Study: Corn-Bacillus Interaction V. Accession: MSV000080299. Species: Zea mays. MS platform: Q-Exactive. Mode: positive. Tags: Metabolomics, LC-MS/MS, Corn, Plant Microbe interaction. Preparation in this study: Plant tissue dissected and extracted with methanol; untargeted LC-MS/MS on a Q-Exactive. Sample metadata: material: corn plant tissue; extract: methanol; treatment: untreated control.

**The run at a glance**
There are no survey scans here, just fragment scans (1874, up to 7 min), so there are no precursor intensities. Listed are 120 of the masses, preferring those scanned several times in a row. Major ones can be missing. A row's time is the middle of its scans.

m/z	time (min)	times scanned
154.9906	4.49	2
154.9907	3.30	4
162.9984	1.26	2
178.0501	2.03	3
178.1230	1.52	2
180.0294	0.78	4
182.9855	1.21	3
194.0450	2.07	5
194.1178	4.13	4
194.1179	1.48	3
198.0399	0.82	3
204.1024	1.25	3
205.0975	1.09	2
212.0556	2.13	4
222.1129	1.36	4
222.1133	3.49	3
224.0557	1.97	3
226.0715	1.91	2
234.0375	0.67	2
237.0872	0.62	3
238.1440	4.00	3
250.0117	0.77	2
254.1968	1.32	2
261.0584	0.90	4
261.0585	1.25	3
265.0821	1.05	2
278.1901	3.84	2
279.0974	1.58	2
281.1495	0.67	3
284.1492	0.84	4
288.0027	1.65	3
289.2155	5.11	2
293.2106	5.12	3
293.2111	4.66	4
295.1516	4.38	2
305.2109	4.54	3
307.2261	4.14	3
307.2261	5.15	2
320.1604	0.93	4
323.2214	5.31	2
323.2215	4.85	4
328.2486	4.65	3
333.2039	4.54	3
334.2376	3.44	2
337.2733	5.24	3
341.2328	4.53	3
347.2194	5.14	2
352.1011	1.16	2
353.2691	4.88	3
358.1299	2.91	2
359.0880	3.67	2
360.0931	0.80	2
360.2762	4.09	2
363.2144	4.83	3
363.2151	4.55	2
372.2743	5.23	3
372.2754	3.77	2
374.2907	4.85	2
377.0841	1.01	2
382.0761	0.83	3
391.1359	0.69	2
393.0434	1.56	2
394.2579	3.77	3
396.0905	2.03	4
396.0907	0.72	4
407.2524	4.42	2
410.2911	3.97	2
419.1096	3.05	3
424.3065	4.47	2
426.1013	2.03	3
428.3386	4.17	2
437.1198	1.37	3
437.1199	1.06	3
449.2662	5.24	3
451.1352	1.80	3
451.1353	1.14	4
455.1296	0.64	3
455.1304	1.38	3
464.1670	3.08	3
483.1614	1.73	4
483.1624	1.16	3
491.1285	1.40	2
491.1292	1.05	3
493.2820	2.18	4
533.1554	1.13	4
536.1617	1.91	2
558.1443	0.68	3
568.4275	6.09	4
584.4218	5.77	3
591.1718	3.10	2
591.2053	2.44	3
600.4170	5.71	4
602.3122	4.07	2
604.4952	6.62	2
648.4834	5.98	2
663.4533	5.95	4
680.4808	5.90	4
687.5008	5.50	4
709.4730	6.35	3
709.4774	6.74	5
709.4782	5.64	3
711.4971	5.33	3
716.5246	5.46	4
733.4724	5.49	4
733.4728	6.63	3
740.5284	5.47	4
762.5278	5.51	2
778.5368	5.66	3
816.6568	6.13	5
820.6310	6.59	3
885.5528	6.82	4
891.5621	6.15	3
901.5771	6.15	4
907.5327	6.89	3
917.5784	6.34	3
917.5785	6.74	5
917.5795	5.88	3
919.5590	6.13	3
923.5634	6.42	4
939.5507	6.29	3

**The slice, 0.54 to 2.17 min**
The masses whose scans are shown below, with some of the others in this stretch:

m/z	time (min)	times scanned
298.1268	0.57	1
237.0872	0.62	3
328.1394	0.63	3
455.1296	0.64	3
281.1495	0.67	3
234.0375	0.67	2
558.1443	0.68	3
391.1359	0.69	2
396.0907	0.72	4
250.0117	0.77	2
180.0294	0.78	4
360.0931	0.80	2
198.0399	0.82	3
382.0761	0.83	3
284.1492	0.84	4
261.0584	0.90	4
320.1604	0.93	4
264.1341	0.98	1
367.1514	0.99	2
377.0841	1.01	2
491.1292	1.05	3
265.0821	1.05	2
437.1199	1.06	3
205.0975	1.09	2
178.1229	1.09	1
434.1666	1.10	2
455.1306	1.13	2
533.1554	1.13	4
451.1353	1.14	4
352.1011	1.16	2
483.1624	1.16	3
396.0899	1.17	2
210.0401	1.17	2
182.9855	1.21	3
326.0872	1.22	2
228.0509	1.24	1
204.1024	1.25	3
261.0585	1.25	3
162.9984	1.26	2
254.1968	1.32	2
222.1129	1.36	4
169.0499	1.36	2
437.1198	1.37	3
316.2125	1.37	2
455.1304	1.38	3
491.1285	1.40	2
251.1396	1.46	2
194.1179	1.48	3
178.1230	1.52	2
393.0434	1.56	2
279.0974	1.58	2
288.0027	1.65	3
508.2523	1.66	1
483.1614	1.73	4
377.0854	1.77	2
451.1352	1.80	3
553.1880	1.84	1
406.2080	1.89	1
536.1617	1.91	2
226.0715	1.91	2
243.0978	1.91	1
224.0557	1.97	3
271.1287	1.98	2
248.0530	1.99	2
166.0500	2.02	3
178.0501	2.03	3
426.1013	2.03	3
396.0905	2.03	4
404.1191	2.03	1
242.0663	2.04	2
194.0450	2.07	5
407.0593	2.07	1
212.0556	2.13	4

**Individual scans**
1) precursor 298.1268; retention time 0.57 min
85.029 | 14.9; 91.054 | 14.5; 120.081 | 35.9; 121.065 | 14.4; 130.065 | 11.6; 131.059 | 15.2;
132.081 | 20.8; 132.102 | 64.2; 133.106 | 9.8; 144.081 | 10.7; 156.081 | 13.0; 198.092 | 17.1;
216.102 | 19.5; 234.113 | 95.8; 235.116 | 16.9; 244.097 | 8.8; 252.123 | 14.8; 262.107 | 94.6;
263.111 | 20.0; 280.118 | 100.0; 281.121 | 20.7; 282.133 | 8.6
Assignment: C14H20NO6+; most likely C14H19NO6 as [M+H]+. No structure assigned. Confidence 0.95.
Fragment ions: 280.118 C14H18NO5+ loss of H2O; 262.107 C14H16NO4+ loss of 2 H2O; 252.123 C13H18NO4+ loss of CH2O2; 244.097 C14H14NO3+ loss of 3 H2O; 234.113 C13H16NO3+ loss of CH2O2 + H2O; 216.102 C13H14NO2+; 198.092 C13H12NO+; 156.081 C11H10N+; 144.081 C10H10N+; 132.102 C6H14NO2+; 132.081 C9H10N+; 130.065 C9H8N+; 121.065 C8H9O+; 120.081 C8H10N+; 91.054 C7H7+; 85.029 C4H5O2+
Chance of each structure for C14H19NO6 [M+H]+: O=C(O)C(Cc1ccccc1)NCC1(O)OCC(O)C1O 0.24; O=C(O)C(Cc1ccccc1)NCC(=O)C(O)C(O)CO 0.19; something else 0.57

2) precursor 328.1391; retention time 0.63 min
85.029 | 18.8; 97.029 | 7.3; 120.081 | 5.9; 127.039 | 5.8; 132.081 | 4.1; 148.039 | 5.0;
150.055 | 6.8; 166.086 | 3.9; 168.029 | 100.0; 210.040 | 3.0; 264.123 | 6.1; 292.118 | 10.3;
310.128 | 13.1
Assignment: C15H22NO7+; most likely C15H21NO7 as [M+H]+. No structure assigned. Confidence 0.82.
Fragment ions: 310.128 C15H20NO6+ loss of H2O; 292.118 C15H18NO5+ loss of 2 H2O; 264.123 C14H18NO4+ loss of CH2O2 + H2O; 168.029 C7H6NO4+; 150.055 C8H8NO2+; 148.039 C8H6NO2+; 132.081 C9H10N+; 127.039 C6H7O3+; 120.081 C8H10N+; 97.029 C5H5O2+; 85.029 C4H5O2+

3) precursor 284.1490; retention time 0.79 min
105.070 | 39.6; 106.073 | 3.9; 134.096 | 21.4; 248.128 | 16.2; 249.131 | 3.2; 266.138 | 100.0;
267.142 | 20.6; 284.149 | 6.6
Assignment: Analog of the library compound (OCC(O)C(O)C(O)C(CO)NCCc1ccccc1); mass difference -2.0157, -H2. Formula C14H21NO5, [M+H]+. Suggests two fewer hydrogens (one more ring or double bond). The formula is firmer than the structure.
Fragment ions: 284.149 precursor; 266.138 C14H20NO4+ loss of H2O; 248.128 C14H18NO3+ loss of 2 H2O; 134.096 C9H12N+; 105.070 C8H9+

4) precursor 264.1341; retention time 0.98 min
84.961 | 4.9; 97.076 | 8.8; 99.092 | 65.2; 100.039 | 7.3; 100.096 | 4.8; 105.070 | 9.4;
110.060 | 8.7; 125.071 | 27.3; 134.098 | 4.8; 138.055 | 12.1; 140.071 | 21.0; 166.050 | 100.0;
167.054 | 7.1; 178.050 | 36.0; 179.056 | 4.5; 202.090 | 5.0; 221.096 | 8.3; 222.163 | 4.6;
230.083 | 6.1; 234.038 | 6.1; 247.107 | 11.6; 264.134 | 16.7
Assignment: C13H18N3O3+; most likely C13H17N3O3 as [M+H]+. No structure assigned. Confidence 0.85.
Fragment ions: 264.134 precursor; 247.107 C13H15N2O3+ loss of NH3; 178.050 C9H8NO3+ loss of C4H10N2; 166.050 C8H8NO3+ loss of C5H10N2; 140.071 C7H10NO2+; 138.055 C7H8NO2+; 125.071 C6H9N2O+; 110.060 C6H8NO+; 105.070 C8H9+; 100.039 C4H6NO2+; 99.092 C5H11N2+; 97.076 C5H9N2+

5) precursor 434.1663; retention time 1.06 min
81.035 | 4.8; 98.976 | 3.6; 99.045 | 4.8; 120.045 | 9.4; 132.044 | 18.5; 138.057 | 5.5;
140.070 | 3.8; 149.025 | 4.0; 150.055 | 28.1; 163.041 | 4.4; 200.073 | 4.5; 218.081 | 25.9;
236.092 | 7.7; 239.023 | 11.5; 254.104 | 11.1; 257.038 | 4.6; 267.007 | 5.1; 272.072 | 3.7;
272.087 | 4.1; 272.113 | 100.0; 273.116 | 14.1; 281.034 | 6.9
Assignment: C18H28NO11+; most likely C18H27NO11 as [M+H]+. No structure assigned. Confidence 0.98.
Fragment ions: 272.113 C12H18NO6+; 254.104 C12H16NO5+; 236.092 C12H14NO4+; 218.081 C12H12NO3+; 150.055 C8H8NO2+; 132.044 C8H6NO+; 120.045 C7H6NO+; 81.035 C5H5O+
Chance of each structure for C18H27NO11 [M+H]+: O=C(O)c1ccccc1NCC(O)C(OC1OC(CO)C(O)C(O)C1O)C(O)CO (in silico) 0.11; O=C(O)c1ccccc1NCC(O)C(O)C(O)COC1OC(CO)C(O)C(O)C1O (in silico) 0.06; O=C(O)c1ccccc1NCC(O)C(O)C(CO)OC1OC(CO)C(O)C(O)C1O (in silico) 0.03; something else 0.80

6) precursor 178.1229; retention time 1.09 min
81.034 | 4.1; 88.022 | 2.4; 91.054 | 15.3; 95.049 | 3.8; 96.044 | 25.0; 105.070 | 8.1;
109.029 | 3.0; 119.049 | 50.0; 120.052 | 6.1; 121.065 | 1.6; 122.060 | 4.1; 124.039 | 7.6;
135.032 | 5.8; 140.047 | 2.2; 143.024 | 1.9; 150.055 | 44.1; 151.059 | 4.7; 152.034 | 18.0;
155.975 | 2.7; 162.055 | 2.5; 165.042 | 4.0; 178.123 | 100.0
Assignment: Composition C11H16NO+; not identified further. Possibly formed in the source. Confidence 0.99.
Fragment ions: 178.123 precursor; 122.060 C7H8NO+ loss of C4H8; 119.049 C8H7O+ loss of C3H9N; 105.070 C8H9+ loss of C3H7NO; 96.044 C5H6NO+ loss of C6H10; 95.049 C6H7O+ loss of C5H9N; 91.054 C7H7+ loss of C4H9NO; 81.034 C5H5O+ loss of C6H11N

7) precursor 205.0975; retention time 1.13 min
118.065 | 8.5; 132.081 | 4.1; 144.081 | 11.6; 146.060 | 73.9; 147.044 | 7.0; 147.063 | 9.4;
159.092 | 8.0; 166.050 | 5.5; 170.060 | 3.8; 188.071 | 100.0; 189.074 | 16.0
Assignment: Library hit: Tryptophan; C11H12N2O2; [M+H]+; NC(Cc1c[nH]c2ccccc12)C(=O)O. The spectrum does not separate it from O=C(O)CNCc1c[nH]c2ccccc12.
Fragment ions: 188.071 C11H10NO2+ loss of NH3; 170.060 C11H8NO+ loss of H2O + NH3; 159.092 C10H11N2+ loss of CH2O2; 146.060 C9H8NO+ loss of C2H5NO; 144.081 C10H10N+ loss of CH3NO2; 132.081 C9H10N+ loss of C2H3NO2; 118.065 C8H8N+ loss of C3H5NO2

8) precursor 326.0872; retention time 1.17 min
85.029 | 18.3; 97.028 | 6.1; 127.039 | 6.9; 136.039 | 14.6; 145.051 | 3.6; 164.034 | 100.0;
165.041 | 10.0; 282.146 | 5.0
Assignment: C14H16NO8+; most likely C14H15NO8 as [M+H]+. No structure assigned. Confidence 0.94.
Fragment ions: 164.034 C8H6NO3+; 136.039 C7H6NO2+; 127.039 C6H7O3+; 97.028 C5H5O2+; 85.029 C4H5O2+
Chance of each structure: DIBOA + O-Hex, O=C1C(OC2OC(CO)C(O)C(O)C2O)Oc2ccccc2N1O as [M+H-H2O]+ 0.06; O=C1Nc2c(OC3OC(CO)C(O)C(O)C3O)cccc2C1=O as [M+H]+ (in silico) 0.04; O=C1Nc2ccc(OC3OC(CO)C(O)C(O)C3O)cc2C1=O as [M+H]+ (in silico) 0.03; something else 0.87

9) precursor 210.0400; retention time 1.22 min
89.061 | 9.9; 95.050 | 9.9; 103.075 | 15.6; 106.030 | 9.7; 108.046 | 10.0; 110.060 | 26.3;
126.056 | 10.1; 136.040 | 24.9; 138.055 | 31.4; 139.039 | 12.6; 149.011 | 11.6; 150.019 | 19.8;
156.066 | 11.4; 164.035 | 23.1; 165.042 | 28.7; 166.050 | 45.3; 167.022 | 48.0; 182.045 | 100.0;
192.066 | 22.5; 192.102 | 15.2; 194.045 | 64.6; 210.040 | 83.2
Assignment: Ion formula probably C9H8NO5+. Confidence 0.76.
Fragment ions: 210.040 precursor; 182.045 C8H8NO4+ loss of CO; 167.022 C7H5NO4+•; 166.050 C8H8NO3+ loss of CO2; 165.042 C8H7NO3+•; 164.035 C8H6NO3+ loss of CH2O2; 150.019 C7H4NO3+ loss of C2H4O2; 139.039 C7H7O3+ loss of C2HNO2; 138.055 C7H8NO2+ loss of C2O3; 136.040 C7H6NO2+ loss of C2H2O3; 110.060 C6H8NO+ loss of C3O4; 95.050 C6H7O+

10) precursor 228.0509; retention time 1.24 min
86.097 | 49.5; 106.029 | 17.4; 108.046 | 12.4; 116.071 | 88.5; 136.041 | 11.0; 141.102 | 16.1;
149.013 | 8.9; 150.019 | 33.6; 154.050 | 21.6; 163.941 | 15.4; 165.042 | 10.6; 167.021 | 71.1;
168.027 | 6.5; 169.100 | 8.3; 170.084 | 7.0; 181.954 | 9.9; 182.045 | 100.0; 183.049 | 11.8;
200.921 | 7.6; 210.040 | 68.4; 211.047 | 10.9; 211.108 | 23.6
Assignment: C9H10NO6+; most likely C9H9NO6 as [M+H]+. No structure assigned. Confidence 0.97.
Fragment ions: 211.047 C9H9NO5+•; 210.040 C9H8NO5+ loss of H2O; 182.045 C8H8NO4+ loss of CH2O2; 167.021 C7H5NO4+•; 165.042 C8H7NO3+•; 154.050 C7H8NO3+ loss of C2H2O3; 150.019 C7H4NO3+ loss of C2H6O3; 106.029 C6H4NO+

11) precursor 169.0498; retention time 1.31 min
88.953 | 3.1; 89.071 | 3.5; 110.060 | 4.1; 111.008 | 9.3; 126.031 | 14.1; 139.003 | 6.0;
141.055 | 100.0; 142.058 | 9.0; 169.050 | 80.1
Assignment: C8H9O4+; most likely C8H8O4 as [M+H]+. No structure assigned. Confidence 0.99.
Fragment ions: 169.050 precursor; 141.055 C7H9O3+ loss of CO; 126.031 C6H6O3+•; 111.008 C5H3O3+ loss of C3H6O

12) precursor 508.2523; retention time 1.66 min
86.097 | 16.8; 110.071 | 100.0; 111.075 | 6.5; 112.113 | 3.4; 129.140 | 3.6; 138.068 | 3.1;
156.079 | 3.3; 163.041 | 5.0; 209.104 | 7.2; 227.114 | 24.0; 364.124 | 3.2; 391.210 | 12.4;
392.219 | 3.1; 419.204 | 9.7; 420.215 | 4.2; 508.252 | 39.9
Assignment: C22H34N7O7+; most likely C22H33N7O7 as [M+H]+. No structure assigned. Confidence 0.95. Class: Polypeptides.
Fragment ions: 508.252 precursor; 419.204 C19H27N6O5+ loss of C3H7NO2; 391.210 C18H27N6O4+; 227.114 C9H15N4O3+; 209.104 C9H13N4O2+; 110.071 C5H8N3+; 86.097 C5H12N+
Chance of each structure for C22H33N7O7 [M+H]+: CCC(C)C(NC(=O)CNC(=O)C1CCC(=O)N1)C(=O)NC(Cc1cnc[nH]1)C(=O)NC(C)C(=O)O (in silico) 0.21; something else 0.79

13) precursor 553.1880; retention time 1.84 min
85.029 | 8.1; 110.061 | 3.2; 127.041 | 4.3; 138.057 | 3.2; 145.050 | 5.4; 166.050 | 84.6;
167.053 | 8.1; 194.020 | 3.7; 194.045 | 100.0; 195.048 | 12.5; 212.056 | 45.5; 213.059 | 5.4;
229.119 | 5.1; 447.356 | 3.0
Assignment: Tentatively DIBOA dihexose, COc1ccc2c(c1)OC(OC1OC(CO)C(O)C(OC3OC(CO)C(O)C(O)C3O)C1O)C(=O)N2O or a related isomer (C21H29NO15, [M+NH4]+). Confidence 0.53.
Fragment ions: 229.119 C10H17N2O4+; 212.056 C9H10NO5+; 194.045 C9H8NO4+; 166.050 C8H8NO3+; 145.050 C6H9O4+; 85.029 C4H5O2+
Chance of each structure for C21H29NO15 [M+NH4]+: DIBOA dihexose, COc1ccc2c(c1)OC(OC1OC(CO)C(O)C(OC3OC(CO)C(O)C(O)C3O)C1O)C(=O)N2O 0.26; COc1ccc2c(c1)OC(OC1OC(CO)C(O)C(O)C1O)C(=O)N2OC1OC(CO)C(O)C(O)C1O 0.13; COc1ccc2c(c1)OC(OC1OC(COC3OC(CO)C(O)C(O)C3O)C(O)C(O)C1O)C(=O)N2O (in silico) 0.05; COc1ccc2c(c1)OC(OC1OC(CO)C(OC3OC(CO)C(O)C(O)C3O)C(O)C1O)C(=O)N2O (in silico) 0.03; DIMBOA + O-Hex-Hex, COc1ccc2c(c1)OC(OC1OC(CO)C(O)C(O)C1OC1OC(CO)C(O)C(O)C1O)C(=O)N2O (in silico) 0.03; something else 0.50

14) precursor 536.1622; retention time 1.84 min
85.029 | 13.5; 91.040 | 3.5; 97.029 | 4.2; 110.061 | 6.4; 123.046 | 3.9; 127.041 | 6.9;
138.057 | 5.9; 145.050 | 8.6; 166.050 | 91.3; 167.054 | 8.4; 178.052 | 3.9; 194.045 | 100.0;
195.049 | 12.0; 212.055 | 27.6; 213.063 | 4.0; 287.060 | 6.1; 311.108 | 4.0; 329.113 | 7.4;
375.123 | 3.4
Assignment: Appears at about the same time as scan 13, and the two masses fit one molecule, C21H29NO15, as [M+NH4]+ there and [M+H]+ here. The ion is then C21H30NO15+.
Fragment ions: 212.055 C9H10NO5+; 194.045 C9H8NO4+; 166.050 C8H8NO3+; 85.029 C4H5O2+

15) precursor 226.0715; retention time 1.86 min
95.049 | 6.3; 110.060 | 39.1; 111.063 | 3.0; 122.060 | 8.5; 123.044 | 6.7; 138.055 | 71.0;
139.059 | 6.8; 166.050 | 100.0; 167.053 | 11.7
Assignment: Formula C10H11NO5, ion [M+H]+. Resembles HDMBOA (COc1ccc2c(c1)OC(O)C(=O)N2OC) but not peak for peak; possibly an isomer.
Fragment ions: 166.050 C8H8NO3+ loss of C2H4O2; 138.055 C7H8NO2+ loss of C3H4O3; 122.060 C7H8NO+; 110.060 C6H8NO+

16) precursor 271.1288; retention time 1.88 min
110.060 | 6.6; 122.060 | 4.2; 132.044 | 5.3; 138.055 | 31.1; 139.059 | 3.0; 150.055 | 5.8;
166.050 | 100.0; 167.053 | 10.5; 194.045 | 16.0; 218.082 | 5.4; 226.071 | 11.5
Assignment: Ion formula probably C12H19N2O5+. Confidence 0.52.
Fragment ions: 226.071 C10H12NO5+ loss of C2H7N; 218.082 C12H12NO3+ loss of 2 H2O + NH3; 194.045 C9H8NO4+; 166.050 C8H8NO3+; 150.055 C8H8NO2+; 138.055 C7H8NO2+; 132.044 C8H6NO+; 122.060 C7H8NO+; 110.060 C6H8NO+
Chance of each structure for C12H15NO5 [M+NH4]+: CCOC1Oc2cc(OC)ccc2N(OC)C1=O (in silico) 0.11; something else 0.89

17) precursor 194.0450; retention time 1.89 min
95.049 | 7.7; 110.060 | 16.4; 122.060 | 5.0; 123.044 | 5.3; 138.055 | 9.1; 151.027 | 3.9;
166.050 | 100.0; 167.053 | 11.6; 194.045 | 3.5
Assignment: Composition C9H8NO4+; not identified further. Possibly formed in the source. Confidence 1.00.
Fragment ions: 194.045 precursor; 166.050 C8H8NO3+ loss of CO; 138.055 C7H8NO2+ loss of C2O2; 123.044 C7H7O2+ loss of C2HNO2; 122.060 C7H8NO+ loss of C2O3; 110.060 C6H8NO+ loss of C3O3; 95.049 C6H7O+ loss of C3HNO3

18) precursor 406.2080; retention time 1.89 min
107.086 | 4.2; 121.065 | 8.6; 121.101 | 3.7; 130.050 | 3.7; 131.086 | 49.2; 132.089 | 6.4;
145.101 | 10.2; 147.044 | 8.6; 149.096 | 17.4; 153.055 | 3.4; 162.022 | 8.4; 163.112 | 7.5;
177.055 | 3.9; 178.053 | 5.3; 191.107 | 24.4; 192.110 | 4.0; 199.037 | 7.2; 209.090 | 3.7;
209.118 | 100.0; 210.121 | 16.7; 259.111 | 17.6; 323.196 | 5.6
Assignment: C18H32NO9+; most likely C18H28O9 as [M+NH4]+. No structure assigned. Confidence 0.94.
Fragment ions: 209.118 C12H17O3+; 191.107 C12H15O2+; 163.112 C11H15O+; 149.096 C10H13O+; 147.044 C9H7O2+; 145.101 C11H13+; 131.086 C10H11+; 121.065 C8H9O+; 107.086 C8H11+
Chance of each structure for C18H28O9 [M+NH4]+: CC=CC(CC1C(=O)CCC1CC(=O)O)OC1OC(CO)C(O)C(O)C1O 0.14; beta-Glucopyranosyl-11-hydroxyjasmonic acid, CC(C=CCC1C(=O)CCC1CC(=O)O)OC1OC(CO)C(O)C(O)C1O 0.14; O=C(O)CC1CCC(=O)C1CCC=CCOC1OC(CO)C(O)C(O)C1O 0.09; O=C(O)CC1CCC(=O)C1CC=CCCOC1C(CO)OC(O)C(O)C1O 0.05; something else 0.58

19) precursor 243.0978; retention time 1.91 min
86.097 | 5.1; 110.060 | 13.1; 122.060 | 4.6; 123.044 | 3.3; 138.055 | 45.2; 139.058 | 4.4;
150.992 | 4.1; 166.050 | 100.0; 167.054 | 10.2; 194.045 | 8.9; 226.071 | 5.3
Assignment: Comes out with scan 15, and together they fit one molecule, C10H11NO5, as [M+H]+ there and [M+NH4]+ here. The ion is then C10H15N2O5+.
Fragment ions: 226.071 C10H12NO5+ loss of NH3; 194.045 C9H8NO4+; 166.050 C8H8NO3+ loss of C2H7NO2; 138.055 C7H8NO2+; 122.060 C7H8NO+; 110.060 C6H8NO+; 86.097 C5H12N+
Chance of each structure for C10H11NO5 [M+NH4]+: HDMBOA, COc1ccc2c(c1)OC(O)C(=O)N2OC 0.19; COC(=O)C(=O)Nc1cc(OC)ccc1O (in silico) 0.03; something else 0.78

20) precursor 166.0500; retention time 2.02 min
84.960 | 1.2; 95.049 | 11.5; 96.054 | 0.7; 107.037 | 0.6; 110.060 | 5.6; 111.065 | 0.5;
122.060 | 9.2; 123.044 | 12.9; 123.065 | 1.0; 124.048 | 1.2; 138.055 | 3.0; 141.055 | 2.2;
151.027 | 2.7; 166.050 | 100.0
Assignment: Formula C8H7NO3, ion [M+H]+. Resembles Coixol (COc1ccc2[nH]c(=O)oc2c1) but not peak for peak; possibly an isomer.
Fragment ions: 166.050 precursor; 151.027 C7H5NO3+•; 138.055 C7H8NO2+ loss of CO; 123.044 C7H7O2+ loss of HNCO; 122.060 C7H8NO+ loss of CO2; 110.060 C6H8NO+ loss of C2O2; 95.049 C6H7O+ loss of C2HNO2

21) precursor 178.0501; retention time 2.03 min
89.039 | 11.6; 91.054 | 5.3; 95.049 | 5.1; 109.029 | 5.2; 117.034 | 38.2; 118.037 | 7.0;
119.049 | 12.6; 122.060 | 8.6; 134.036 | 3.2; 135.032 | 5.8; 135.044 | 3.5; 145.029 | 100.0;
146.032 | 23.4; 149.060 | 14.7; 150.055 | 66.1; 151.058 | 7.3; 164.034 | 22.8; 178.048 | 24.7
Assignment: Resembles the [M+H-H2O]+ spectrum of IsoFerulic acid (COc1ccc(C=CC(=O)O)cc1O, m/z 177.0546); the precursor differs by +N -CH. Ion formula C9H8NO3+. The scaffold is a hypothesis.
Fragment ions: 178.048 precursor; 164.034 C8H6NO3+ loss of CH2; 150.055 C8H8NO2+ loss of CO; 135.044 C8H7O2+ loss of HNCO; 122.060 C7H8NO+ loss of C2O2; 119.049 C8H7O+ loss of CHNO2; 117.034 C8H5O+ loss of CH3NO2; 89.039 C7H5+ loss of C2H3NO3

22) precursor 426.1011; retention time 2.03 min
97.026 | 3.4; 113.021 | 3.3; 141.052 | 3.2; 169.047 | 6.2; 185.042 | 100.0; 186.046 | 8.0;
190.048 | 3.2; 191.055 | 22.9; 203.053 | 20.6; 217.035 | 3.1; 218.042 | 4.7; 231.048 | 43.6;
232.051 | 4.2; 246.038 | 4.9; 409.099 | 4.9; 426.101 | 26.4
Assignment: C16H21NNaO11+; most likely C16H21NO11 as [M+Na]+. No structure assigned. Confidence 0.96.
Fragment ions: 426.101 precursor; 246.038 C10H9NNaO5+; 231.048 C7H12NaO7+; 218.042 C9H9NNaO4+; 203.053 C6H12NaO6+; 191.055 C7H11O6+; 185.042 C6H10NaO5+; 169.047 C6H10NaO4+
Chance of each structure for C16H21NO11 [M+Na]+: COc1ccc2c(c1OC)OC(OC1OC(CO)C(O)C(O)C1O)C(=O)N2O 0.46; COc1ccc2c(c1)OC(O)(C1(O)C(O)OC(CO)C(O)C1O)C(=O)N2OC 0.05; COc1cc2c(cc1OC)N(O)C(=O)C(OC1OC(CO)C(O)C(O)C1O)O2 (in silico) 0.04; COc1c(CO)ccc2c1OC(OC1OC(CO)C(O)C(O)C1O)C(=O)N2O 0.04; something else 0.41

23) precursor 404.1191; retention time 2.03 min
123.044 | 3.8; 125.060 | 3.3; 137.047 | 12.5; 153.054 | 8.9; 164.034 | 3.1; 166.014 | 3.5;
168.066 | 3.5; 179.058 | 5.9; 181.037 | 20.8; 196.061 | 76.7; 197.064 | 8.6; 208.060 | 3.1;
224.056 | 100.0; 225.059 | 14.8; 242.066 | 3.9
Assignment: Comes out with scan 22, and together they fit one molecule, C16H21NO11, as [M+Na]+ there and [M+H]+ here. Tentatively COc1ccc2c(c1OC)OC(OC1OC(CO)C(O)C(O)C1O)C(=O)N2O or a related isomer (C16H21NO11, [M+H]+). Confidence 0.58.
Fragment ions: 224.056 C10H10NO5+; 196.061 C9H10NO4+; 181.037 C8H7NO4+•; 153.054 C8H9O3+; 137.047 C7H7NO2+•

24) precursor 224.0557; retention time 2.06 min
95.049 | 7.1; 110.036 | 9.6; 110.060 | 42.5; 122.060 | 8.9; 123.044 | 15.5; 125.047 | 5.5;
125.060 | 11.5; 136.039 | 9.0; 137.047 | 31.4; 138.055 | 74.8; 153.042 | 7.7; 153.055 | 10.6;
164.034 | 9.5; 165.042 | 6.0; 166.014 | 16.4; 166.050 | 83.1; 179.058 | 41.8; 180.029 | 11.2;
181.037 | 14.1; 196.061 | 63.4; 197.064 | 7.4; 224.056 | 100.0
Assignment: Composition C10H10NO5+; not identified further. Confidence 0.99.
Fragment ions: 224.056 precursor; 196.061 C9H10NO4+ loss of CO; 181.037 C8H7NO4+•; 180.029 C8H6NO4+ loss of C2H4O; 179.058 C9H9NO3+•; 166.050 C8H8NO3+ loss of C2H2O2; 166.014 C7H4NO4+ loss of C3H6O; 164.034 C8H6NO3+ loss of C2H4O2; 153.055 C8H9O3+ loss of C2HNO2; 138.055 C7H8NO2+ loss of C3H2O3; 137.047 C7H7NO2+•; 136.039 C7H6NO2+ loss of C3H4O3; 125.060 C7H9O2+ loss of C3HNO3; 123.044 C7H7O2+; 122.060 C7H8NO+; 110.060 C6H8NO+; 110.036 C6H6O2+•; 95.049 C6H7O+

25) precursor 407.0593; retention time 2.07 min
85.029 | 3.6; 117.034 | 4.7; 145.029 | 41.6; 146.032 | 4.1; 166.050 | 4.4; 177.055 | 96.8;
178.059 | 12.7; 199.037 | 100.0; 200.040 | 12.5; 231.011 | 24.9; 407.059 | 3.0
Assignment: C16H16NaO11+; most likely C16H16O11 as [M+Na]+. No structure assigned. Confidence 0.99.
Fragment ions: 407.059 precursor; 231.011 C6H8NaO8+; 199.037 C10H8NaO3+; 177.055 C10H9O3+; 145.029 C9H5O2+; 117.034 C8H5O+
Chance of each structure for C16H16O11 [M+Na]+: 2-Feruloylhydroxycitric acid, COc1cc(C=CC(=O)OC(C(=O)O)C(O)(CC(=O)O)C(=O)O)ccc1O 0.45; something else 0.55

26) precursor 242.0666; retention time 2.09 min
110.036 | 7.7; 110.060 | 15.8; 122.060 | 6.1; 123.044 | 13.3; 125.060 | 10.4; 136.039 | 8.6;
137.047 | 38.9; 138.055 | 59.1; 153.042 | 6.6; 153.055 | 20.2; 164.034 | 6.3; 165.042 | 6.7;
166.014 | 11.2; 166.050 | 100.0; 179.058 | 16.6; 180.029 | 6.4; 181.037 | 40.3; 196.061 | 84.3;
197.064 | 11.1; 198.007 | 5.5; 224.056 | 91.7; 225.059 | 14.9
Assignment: Composition C10H12NO6+; not identified further. Confidence 1.00.
Fragment ions: 224.056 C10H10NO5+ loss of H2O; 196.061 C9H10NO4+ loss of CH2O2; 181.037 C8H7NO4+•; 180.029 C8H6NO4+ loss of C2H6O2; 179.058 C9H9NO3+•; 166.050 C8H8NO3+ loss of C2H4O3; 166.014 C7H4NO4+ loss of C3H8O2; 164.034 C8H6NO3+ loss of C2H6O3; 153.055 C8H9O3+ loss of C2H3NO3; 138.055 C7H8NO2+; 137.047 C7H7NO2+•; 136.039 C7H6NO2+; 125.060 C7H9O2+; 123.044 C7H7O2+; 122.060 C7H8NO+; 110.060 C6H8NO+

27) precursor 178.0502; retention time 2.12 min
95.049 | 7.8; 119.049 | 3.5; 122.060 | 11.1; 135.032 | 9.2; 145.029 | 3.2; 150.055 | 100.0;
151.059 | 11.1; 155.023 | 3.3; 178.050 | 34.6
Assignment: Composition C9H8NO3+; not identified further. Confidence 1.00.
Fragment ions: 178.050 precursor; 150.055 C8H8NO2+ loss of CO; 122.060 C7H8NO+ loss of C2O2; 95.049 C6H7O+ loss of C3HNO2

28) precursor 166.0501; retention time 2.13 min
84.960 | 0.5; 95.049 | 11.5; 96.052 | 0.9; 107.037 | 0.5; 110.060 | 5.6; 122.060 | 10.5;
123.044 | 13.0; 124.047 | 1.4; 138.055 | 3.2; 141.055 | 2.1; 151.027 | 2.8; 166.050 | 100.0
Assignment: Level 3: C8H7NO3 | [M+H]+ | Coixol or isomer | COc1ccc2[nH]c(=O)oc2c1.
Fragment ions: 166.050 precursor; 151.027 C7H5NO3+•; 138.055 C7H8NO2+ loss of CO; 123.044 C7H7O2+ loss of HNCO; 122.060 C7H8NO+ loss of CO2; 110.060 C6H8NO+ loss of C2O2; 95.049 C6H7O+ loss of C2HNO2

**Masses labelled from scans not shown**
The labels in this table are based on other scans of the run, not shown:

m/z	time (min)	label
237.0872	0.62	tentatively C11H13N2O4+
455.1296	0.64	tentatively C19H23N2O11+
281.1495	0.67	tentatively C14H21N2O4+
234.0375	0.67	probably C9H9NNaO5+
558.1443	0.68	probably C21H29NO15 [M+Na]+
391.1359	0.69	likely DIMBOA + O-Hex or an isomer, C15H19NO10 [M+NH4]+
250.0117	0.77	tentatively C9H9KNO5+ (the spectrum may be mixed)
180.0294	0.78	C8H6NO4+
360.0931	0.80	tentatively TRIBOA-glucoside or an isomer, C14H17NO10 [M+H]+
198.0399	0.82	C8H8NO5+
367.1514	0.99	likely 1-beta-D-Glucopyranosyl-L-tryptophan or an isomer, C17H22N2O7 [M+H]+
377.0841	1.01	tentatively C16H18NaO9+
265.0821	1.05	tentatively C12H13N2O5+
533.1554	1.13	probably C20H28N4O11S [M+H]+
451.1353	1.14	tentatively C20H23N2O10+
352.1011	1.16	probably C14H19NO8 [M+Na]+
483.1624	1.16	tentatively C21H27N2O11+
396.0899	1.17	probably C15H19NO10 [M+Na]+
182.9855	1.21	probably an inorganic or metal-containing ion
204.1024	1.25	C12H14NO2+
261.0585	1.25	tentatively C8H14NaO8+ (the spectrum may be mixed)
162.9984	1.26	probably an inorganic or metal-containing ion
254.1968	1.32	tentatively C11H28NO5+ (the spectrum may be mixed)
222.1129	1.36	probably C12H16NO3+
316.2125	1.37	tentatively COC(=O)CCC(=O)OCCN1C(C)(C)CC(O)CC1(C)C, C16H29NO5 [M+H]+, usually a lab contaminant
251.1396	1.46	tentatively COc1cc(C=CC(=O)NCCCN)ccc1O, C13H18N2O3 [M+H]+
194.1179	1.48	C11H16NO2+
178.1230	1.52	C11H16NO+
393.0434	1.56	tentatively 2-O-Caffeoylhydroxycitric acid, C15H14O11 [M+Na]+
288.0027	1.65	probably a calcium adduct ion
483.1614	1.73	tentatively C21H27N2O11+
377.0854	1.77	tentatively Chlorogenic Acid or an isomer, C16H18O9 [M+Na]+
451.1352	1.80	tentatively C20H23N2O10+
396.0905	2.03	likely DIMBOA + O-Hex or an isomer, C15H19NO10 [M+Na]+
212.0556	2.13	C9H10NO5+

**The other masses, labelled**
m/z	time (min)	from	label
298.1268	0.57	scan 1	probably C14H19NO6 [M+H]+
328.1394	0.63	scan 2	probably C15H21NO7 [M+H]+
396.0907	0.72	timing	probably [M+Na]+ of the molecule that gives 391.1359 (likely DIMBOA + O-Hex or an isomer)
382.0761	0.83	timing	probably [M+Na]+ of the molecule that gives 360.0931 (tentatively TRIBOA-glucoside or an isomer)
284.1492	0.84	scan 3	probably C14H21NO5 [M+H]+
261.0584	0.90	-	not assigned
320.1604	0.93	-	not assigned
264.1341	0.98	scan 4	probably C13H17N3O3 [M+H]+
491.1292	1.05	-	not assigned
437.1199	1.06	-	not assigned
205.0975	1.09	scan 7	putatively Tryptophan or an isomer, C11H12N2O2 [M+H]+
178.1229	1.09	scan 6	C11H16NO+
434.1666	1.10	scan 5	probably C18H27NO11 [M+H]+
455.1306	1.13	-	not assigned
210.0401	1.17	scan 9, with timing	probably [M+H-H2O]+ of the molecule that gives 228.0509 (C9H9NO6)
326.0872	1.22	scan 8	probably C14H15NO8 [M+H]+
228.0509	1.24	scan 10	probably C9H9NO6 [M+H]+
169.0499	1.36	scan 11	probably C8H8O4 [M+H]+
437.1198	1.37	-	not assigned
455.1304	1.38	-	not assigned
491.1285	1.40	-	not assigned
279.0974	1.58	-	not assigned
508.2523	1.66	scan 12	probably C22H33N7O7 [M+H]+
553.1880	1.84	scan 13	tentatively DIBOA dihexose or an isomer, C21H29NO15 [M+NH4]+
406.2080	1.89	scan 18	probably C18H28O9 [M+NH4]+
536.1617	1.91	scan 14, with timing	probably [M+H]+ of the molecule that gives 553.1880 (tentatively DIBOA dihexose or an isomer)
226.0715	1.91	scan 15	tentatively HDMBOA or an isomer, C10H11NO5 [M+H]+
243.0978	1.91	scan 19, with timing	probably [M+NH4]+ of the molecule that gives 226.0715 (tentatively HDMBOA or an isomer)
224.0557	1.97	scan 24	C10H10NO5+
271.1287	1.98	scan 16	tentatively C12H19N2O5+
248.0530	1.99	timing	probably [M+Na]+ of the molecule that gives 226.0715 (tentatively HDMBOA or an isomer)
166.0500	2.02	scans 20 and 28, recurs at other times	tentatively Coixol or an isomer, C8H7NO3 [M+H]+ (perhaps background, or a peak's tail)
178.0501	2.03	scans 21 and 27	C9H8NO3+
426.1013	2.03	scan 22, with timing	probably [M+Na]+ of the molecule that gives 404.1191 (C16H21NO11)
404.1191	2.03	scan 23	tentatively COc1ccc2c(c1OC)OC(OC1OC(CO)C(O)C(O)C1O)C(=O)N2O or an isomer, C16H21NO11 [M+H]+
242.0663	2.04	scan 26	C10H12NO6+
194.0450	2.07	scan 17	C9H8NO4+
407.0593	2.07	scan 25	probably C16H16O11 [M+Na]+

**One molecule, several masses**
- At 0.69 min, 2 masses probably come from one molecule, likely DIMBOA + O-Hex or an isomer (C15H19NO10): 391.1359 [M+NH4]+ and 396.0907 [M+Na]+.
- At 0.80 min, 2 masses probably come from one molecule, tentatively TRIBOA-glucoside or an isomer (C14H17NO10): 360.0931 [M+H]+ and 382.0761 [M+Na]+.
- At 1.24 min, 2 masses probably come from one molecule, C9H9NO6: 228.0509 [M+H]+ and 210.0401 [M+H-H2O]+.
- At 1.84 min, 2 masses probably come from one molecule, tentatively DIBOA dihexose or an isomer (C21H29NO15): 553.1880 [M+NH4]+ and 536.1617 [M+H]+.
- At 1.91 min, 3 masses probably come from one molecule, tentatively HDMBOA or an isomer (C10H11NO5): 226.0715 [M+H]+, 248.0530 [M+Na]+ and 243.0978 [M+NH4]+.
- At 2.03 min, 2 masses probably come from one molecule, tentatively COc1ccc2c(c1OC)OC(OC1OC(CO)C(O)C(O)C1O)C(=O)N2O or an isomer (C16H21NO11): 404.1191 [M+H]+ and 426.1013 [M+Na]+.